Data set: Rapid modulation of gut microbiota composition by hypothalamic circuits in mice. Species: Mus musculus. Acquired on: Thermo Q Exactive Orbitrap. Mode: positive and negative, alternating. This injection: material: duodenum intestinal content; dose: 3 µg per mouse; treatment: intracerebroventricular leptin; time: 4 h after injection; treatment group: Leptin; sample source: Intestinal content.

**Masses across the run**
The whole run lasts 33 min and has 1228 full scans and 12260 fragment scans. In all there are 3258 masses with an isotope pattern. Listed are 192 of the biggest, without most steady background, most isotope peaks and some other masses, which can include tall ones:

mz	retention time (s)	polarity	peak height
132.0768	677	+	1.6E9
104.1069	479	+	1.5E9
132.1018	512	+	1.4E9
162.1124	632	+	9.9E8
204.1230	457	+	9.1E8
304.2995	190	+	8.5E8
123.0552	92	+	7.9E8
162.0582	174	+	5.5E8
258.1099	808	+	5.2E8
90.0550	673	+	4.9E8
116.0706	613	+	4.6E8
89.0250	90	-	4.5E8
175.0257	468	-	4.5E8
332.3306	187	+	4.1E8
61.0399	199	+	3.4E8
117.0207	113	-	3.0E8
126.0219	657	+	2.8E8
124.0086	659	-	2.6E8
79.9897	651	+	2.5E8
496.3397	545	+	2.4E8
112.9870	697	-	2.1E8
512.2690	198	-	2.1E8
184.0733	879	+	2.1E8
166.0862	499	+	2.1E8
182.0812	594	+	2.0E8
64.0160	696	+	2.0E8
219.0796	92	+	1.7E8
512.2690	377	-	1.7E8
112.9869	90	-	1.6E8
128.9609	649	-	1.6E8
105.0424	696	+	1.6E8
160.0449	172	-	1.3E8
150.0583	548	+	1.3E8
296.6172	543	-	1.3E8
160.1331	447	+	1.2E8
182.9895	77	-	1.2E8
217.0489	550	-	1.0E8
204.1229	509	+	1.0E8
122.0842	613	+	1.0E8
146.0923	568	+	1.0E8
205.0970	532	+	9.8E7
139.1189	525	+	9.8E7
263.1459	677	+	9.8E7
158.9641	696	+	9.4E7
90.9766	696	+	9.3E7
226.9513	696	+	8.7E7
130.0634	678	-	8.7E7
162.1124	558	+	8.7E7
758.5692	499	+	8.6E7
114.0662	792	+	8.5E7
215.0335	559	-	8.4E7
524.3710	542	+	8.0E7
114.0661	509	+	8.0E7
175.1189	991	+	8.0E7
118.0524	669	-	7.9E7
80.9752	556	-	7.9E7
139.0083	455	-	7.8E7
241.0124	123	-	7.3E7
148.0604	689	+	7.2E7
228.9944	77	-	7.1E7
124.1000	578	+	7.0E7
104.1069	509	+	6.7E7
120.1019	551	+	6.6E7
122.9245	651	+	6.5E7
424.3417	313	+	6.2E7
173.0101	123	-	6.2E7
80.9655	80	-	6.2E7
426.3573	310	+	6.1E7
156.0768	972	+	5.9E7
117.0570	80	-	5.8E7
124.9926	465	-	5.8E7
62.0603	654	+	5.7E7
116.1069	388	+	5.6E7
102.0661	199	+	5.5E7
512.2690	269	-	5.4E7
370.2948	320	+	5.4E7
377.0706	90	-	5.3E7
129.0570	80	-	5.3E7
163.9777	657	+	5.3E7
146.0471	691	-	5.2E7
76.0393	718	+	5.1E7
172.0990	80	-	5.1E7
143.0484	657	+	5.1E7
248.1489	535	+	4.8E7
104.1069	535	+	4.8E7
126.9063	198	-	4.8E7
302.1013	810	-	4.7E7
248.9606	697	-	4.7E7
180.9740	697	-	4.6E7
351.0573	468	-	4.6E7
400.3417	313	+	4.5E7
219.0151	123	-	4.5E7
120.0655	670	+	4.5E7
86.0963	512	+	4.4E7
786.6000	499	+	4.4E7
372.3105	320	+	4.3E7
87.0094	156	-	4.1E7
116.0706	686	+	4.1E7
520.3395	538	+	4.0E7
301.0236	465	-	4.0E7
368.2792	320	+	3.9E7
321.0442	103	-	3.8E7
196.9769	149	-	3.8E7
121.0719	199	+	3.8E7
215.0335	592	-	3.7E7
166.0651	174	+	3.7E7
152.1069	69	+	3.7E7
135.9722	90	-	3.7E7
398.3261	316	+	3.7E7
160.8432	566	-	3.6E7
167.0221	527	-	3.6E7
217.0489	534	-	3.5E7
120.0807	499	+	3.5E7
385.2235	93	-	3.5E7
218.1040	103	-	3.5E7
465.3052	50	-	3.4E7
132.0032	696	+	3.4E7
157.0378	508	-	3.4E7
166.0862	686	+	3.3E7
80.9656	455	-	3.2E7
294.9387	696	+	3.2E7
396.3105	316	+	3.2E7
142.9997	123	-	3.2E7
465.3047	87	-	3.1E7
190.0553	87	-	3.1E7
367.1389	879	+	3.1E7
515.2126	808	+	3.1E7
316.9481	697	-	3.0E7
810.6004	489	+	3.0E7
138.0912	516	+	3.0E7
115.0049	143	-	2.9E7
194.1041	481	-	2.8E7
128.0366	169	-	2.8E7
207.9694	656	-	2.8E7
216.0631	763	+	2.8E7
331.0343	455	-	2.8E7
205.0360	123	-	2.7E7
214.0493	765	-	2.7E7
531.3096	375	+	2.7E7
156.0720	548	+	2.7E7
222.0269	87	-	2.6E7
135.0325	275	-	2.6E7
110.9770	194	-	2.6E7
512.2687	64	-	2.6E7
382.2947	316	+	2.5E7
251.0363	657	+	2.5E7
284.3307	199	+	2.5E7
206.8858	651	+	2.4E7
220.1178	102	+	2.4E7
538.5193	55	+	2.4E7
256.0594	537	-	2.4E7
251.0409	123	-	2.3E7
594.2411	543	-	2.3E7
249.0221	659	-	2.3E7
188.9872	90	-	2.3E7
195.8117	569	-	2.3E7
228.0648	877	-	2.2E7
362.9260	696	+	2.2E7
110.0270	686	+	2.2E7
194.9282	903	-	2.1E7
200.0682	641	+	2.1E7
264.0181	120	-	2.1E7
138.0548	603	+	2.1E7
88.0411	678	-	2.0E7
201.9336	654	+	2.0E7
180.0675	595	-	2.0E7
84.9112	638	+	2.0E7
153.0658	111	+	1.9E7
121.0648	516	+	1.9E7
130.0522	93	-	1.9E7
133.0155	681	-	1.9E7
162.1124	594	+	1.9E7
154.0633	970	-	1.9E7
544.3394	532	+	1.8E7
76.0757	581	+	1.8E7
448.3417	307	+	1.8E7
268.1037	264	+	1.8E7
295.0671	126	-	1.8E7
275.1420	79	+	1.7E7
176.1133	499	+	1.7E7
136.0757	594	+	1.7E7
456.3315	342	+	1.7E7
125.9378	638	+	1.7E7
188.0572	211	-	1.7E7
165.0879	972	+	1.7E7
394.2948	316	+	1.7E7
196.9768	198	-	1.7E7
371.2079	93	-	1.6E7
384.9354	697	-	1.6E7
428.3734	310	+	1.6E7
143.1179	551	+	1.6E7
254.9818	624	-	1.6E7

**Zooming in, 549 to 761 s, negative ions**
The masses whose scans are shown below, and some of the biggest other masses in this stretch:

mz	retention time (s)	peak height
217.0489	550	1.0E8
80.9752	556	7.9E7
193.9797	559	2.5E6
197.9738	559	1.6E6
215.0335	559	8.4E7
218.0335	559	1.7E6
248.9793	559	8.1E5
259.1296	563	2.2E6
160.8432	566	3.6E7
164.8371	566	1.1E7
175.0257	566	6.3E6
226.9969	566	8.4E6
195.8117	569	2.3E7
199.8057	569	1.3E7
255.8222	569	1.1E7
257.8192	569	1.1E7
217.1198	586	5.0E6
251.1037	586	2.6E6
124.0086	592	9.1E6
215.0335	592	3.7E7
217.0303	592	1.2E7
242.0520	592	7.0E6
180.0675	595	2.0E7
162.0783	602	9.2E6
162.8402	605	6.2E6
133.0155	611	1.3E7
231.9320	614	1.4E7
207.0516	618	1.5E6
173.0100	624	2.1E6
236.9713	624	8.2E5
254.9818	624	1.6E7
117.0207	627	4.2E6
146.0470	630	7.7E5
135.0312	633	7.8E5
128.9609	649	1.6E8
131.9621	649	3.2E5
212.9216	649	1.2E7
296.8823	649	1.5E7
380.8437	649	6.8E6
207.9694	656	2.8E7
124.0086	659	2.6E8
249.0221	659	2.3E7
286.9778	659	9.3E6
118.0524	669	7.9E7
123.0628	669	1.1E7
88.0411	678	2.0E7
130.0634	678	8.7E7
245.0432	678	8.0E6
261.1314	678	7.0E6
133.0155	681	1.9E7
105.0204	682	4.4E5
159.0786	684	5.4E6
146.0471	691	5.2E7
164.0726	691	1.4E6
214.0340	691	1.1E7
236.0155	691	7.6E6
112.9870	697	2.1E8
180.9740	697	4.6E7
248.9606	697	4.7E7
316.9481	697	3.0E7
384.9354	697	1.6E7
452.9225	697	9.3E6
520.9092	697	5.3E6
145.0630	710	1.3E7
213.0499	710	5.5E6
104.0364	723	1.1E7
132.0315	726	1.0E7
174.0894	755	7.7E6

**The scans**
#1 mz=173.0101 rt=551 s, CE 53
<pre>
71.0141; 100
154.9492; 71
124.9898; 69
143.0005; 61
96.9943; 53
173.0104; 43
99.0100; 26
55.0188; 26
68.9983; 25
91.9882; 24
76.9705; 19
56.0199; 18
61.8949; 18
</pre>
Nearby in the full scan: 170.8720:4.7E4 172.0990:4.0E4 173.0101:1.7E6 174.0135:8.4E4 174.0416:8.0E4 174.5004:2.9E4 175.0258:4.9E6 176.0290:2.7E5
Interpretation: Fragments: 71.0141 C3H3O2-, 68.9983 C3HO2-, 55.0188 C3H3O-. Likely formula C6H6O6 ([M-H]-, ion C6H5O6-).

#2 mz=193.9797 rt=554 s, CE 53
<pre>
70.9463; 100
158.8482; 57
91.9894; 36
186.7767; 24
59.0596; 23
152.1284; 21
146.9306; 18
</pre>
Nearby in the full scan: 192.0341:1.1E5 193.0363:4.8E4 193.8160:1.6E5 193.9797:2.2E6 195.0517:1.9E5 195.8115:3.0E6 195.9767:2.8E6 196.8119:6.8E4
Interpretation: Reads as inorganic or metal-containing ion. Confidence 0.80.

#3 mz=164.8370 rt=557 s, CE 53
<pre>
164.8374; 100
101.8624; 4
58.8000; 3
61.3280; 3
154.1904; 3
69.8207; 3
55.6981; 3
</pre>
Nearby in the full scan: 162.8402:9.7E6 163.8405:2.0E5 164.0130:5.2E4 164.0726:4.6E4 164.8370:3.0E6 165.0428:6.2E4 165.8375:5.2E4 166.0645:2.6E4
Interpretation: Reads as inorganic or metal-containing ion. A better scan would help confirm this. Confidence 0.78.

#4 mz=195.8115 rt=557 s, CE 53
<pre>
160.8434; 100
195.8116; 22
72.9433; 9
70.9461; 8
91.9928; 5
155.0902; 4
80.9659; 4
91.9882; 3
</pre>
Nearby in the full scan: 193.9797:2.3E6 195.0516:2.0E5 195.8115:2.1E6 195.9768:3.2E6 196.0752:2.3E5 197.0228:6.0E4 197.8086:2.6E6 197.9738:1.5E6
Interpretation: Reads as inorganic or metal-containing ion. A better scan would help confirm this. Confidence 0.76. The spectrum may be mixed.

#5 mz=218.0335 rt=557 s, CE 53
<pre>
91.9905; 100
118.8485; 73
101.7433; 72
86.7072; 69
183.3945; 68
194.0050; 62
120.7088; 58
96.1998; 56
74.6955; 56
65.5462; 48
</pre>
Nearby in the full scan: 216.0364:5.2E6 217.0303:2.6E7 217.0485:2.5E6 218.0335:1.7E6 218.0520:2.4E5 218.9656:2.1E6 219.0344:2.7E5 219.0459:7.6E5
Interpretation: Tentative composition C6H9N3O4P-. Another ion of the same compound would help confirm this. Much of the strong signal is not assigned to this ion.

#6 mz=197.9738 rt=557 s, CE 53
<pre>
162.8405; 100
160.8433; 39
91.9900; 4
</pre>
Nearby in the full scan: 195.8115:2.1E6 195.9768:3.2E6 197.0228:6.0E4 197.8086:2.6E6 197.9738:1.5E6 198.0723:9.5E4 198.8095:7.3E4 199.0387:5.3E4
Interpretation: Reads as inorganic or metal-containing ion. Confidence 0.80. The spectrum may be mixed.

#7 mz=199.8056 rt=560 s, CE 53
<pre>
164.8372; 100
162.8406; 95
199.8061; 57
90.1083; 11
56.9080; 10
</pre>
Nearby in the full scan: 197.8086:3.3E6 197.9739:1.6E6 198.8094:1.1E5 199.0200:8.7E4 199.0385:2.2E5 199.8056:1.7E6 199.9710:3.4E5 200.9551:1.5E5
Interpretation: Reads as inorganic or metal-containing ion. Confidence 0.65.

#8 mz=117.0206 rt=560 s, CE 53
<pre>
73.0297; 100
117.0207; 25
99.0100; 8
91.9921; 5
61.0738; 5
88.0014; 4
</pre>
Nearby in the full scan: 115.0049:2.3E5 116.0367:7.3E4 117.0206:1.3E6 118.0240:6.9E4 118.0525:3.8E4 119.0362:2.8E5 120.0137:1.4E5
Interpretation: Tentative composition C5HN4-. Another ion of the same compound would help confirm this.

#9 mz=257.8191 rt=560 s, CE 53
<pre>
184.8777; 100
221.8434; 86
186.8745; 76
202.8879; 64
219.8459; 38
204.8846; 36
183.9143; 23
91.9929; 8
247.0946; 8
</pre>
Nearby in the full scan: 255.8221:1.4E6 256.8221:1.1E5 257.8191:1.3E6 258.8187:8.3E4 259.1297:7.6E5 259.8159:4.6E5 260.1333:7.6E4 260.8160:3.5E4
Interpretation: Reads as inorganic or metal-containing ion. Confidence 0.80.

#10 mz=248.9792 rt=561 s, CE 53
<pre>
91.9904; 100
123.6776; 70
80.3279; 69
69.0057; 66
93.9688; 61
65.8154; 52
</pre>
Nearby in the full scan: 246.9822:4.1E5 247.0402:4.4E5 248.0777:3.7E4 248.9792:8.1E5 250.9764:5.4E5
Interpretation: Reads as inorganic or metal-containing ion. A better scan would help confirm this. Confidence 0.78.

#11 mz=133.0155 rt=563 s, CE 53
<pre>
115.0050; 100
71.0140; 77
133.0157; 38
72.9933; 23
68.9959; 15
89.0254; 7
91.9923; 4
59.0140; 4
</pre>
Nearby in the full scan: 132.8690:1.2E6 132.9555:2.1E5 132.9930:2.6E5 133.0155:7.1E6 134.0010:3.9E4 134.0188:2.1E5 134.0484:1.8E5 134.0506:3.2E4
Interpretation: Tentative composition C5HN4O-. A better scan would help confirm this.

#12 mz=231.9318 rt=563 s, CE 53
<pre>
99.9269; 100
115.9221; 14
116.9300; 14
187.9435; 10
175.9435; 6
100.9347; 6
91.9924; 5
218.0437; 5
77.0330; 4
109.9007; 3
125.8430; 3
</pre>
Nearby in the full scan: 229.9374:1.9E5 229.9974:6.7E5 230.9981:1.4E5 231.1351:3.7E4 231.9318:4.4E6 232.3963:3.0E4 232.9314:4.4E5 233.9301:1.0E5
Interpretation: Reads as inorganic or metal-containing ion. Confidence 0.80.

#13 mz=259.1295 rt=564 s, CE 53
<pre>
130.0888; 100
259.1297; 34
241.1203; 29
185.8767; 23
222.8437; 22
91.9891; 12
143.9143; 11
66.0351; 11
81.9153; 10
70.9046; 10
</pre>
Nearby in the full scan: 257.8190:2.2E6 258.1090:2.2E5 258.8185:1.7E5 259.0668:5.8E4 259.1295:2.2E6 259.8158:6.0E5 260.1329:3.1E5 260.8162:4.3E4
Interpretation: Ion formula C11H19N2O5-; adduct and structure open. A better scan would help confirm this.

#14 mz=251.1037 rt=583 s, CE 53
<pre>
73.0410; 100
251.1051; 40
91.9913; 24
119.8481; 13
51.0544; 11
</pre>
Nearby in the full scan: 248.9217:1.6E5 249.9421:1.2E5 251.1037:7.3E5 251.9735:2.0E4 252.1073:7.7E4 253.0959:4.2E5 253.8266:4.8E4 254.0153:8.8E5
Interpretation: Tentative composition C12H15N2O4-. A better scan would help confirm this. Confidence 0.71.
Ranked candidates for C12H16N2O4 [M-H]-:
Ser-phe, NC(CO)C(=O)NC(Cc1ccccc1)C(=O)O, p=10%
not listed, p=90%

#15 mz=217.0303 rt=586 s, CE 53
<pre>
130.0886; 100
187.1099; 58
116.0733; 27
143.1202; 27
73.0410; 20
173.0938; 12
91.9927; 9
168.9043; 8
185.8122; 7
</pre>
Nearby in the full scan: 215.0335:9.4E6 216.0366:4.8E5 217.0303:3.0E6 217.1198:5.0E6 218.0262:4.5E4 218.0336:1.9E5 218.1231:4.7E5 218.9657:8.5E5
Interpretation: Low-mass fragments fit 73.0410 C2H5N2O-. The spectrum may be mixed.

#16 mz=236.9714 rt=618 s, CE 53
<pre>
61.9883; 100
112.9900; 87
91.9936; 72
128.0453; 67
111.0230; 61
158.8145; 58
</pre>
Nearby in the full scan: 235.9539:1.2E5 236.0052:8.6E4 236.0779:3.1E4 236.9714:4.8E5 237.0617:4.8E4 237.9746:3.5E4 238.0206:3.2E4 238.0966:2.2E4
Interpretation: Tentative composition C6H5O8S-. Another ion of the same compound would help confirm this. Much of the strong signal is not assigned to this ion.

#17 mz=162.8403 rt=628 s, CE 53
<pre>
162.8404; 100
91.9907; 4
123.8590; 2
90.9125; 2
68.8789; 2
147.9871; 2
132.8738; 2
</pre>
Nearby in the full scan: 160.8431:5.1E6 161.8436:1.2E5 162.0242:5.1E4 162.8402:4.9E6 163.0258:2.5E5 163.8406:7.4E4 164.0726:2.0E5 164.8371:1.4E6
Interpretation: Reads as inorganic or metal-containing ion. Confidence 0.65.

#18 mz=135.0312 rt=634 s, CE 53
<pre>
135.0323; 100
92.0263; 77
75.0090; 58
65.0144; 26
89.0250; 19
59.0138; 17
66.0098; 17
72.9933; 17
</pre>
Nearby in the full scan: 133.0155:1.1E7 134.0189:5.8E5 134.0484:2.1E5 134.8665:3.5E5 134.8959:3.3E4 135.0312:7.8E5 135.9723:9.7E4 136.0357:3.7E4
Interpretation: Ion formula C5H3N4O-; adduct and structure open. Confidence 1.00.

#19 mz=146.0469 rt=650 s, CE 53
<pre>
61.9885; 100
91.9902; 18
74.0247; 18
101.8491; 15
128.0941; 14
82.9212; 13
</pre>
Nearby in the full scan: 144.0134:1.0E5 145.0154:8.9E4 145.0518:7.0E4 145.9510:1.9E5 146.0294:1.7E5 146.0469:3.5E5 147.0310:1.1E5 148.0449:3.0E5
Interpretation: Tentative composition C5H8NO4-. Confidence 0.54. The spectrum may be mixed.

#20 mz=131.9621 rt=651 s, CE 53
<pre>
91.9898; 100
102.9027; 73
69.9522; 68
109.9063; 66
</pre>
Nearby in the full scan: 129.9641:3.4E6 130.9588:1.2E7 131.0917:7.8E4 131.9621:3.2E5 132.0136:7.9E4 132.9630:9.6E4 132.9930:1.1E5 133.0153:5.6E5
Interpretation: Reads as inorganic or metal-containing ion. Confidence 0.65.

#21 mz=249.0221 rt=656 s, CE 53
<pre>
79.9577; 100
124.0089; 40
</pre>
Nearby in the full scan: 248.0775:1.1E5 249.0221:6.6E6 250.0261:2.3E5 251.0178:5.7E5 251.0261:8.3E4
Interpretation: Ion formula C4H13N2O6S2-; adduct and structure open. Confidence 0.95. Likely class: Organic sulfonic acids and derivatives.

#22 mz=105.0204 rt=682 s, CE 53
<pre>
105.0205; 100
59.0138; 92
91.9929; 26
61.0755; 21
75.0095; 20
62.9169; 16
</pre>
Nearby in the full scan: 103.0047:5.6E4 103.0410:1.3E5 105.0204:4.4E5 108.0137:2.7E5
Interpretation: Neutral losses: CH2O to 75.0095. Low-mass fragments fit 59.0138 C2H3O2-.

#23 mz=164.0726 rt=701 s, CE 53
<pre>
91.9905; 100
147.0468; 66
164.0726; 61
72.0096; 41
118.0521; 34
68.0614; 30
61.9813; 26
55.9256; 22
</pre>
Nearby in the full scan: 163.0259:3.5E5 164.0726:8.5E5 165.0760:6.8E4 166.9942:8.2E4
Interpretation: Neutral losses: NH3 to 147.0468. Low-mass fragments fit 72.0096 C2H2NO2-.

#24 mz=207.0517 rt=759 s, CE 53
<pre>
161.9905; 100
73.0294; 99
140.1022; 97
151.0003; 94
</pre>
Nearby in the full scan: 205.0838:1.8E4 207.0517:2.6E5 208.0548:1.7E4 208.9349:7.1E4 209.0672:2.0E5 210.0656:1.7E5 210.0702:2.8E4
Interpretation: Tentative composition C7H11O7-. A better scan would help confirm this. Much of the strong signal is not assigned to this ion.

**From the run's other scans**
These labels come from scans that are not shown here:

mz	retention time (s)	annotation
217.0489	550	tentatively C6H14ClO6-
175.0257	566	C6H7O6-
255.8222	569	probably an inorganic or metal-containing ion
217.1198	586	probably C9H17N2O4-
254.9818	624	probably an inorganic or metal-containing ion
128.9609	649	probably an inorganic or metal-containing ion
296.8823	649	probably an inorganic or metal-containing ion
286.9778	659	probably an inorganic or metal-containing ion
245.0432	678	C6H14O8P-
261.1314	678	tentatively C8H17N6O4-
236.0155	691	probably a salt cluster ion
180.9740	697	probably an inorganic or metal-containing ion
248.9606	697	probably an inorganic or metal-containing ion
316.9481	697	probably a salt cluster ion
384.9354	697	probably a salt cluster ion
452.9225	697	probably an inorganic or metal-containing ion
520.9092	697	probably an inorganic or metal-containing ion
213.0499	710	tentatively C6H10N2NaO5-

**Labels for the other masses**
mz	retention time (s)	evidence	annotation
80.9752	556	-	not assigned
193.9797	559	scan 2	probably an inorganic or metal-containing ion
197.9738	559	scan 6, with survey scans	probably an isotope peak of 195.9768
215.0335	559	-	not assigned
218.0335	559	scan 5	tentatively C6H9N3O4P- (the spectrum may be mixed)
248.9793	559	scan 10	probably an inorganic or metal-containing ion
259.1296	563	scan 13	probably C11H19N2O5-
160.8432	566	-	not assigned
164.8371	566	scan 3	probably an inorganic or metal-containing ion
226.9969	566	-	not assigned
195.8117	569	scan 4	probably an inorganic or metal-containing ion
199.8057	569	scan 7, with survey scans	probably an isotope peak of 197.8087
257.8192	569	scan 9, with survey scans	probably an isotope peak of 255.8222
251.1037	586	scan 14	tentatively C12H15N2O4-
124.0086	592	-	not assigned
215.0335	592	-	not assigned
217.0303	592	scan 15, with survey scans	probably an isotope peak of 215.0335
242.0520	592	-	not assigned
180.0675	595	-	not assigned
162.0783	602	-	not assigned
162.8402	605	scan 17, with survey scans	probably an isotope peak of 160.8431
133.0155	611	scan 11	tentatively C5HN4O-
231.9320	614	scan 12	probably an inorganic or metal-containing ion
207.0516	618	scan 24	tentatively C7H11O7- (the spectrum may be mixed)
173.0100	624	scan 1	probably C6H6O6 [M-H]-
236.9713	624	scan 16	tentatively C6H5O8S- (the spectrum may be mixed)
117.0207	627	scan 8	tentatively C5HN4-
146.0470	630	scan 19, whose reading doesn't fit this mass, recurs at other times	not assigned (perhaps background, or a peak's tail)
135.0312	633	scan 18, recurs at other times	C5H3N4O- (perhaps background, or a peak's tail)
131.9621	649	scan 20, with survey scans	probably an isotope peak of 128.9609
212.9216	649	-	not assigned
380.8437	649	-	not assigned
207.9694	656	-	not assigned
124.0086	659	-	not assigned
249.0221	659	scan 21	C4H13N2O6S2-
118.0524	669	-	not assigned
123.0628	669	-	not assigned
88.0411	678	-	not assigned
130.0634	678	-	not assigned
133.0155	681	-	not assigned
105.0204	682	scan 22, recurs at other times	not assigned (perhaps background, or a peak's tail)
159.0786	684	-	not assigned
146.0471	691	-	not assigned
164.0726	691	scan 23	not assigned
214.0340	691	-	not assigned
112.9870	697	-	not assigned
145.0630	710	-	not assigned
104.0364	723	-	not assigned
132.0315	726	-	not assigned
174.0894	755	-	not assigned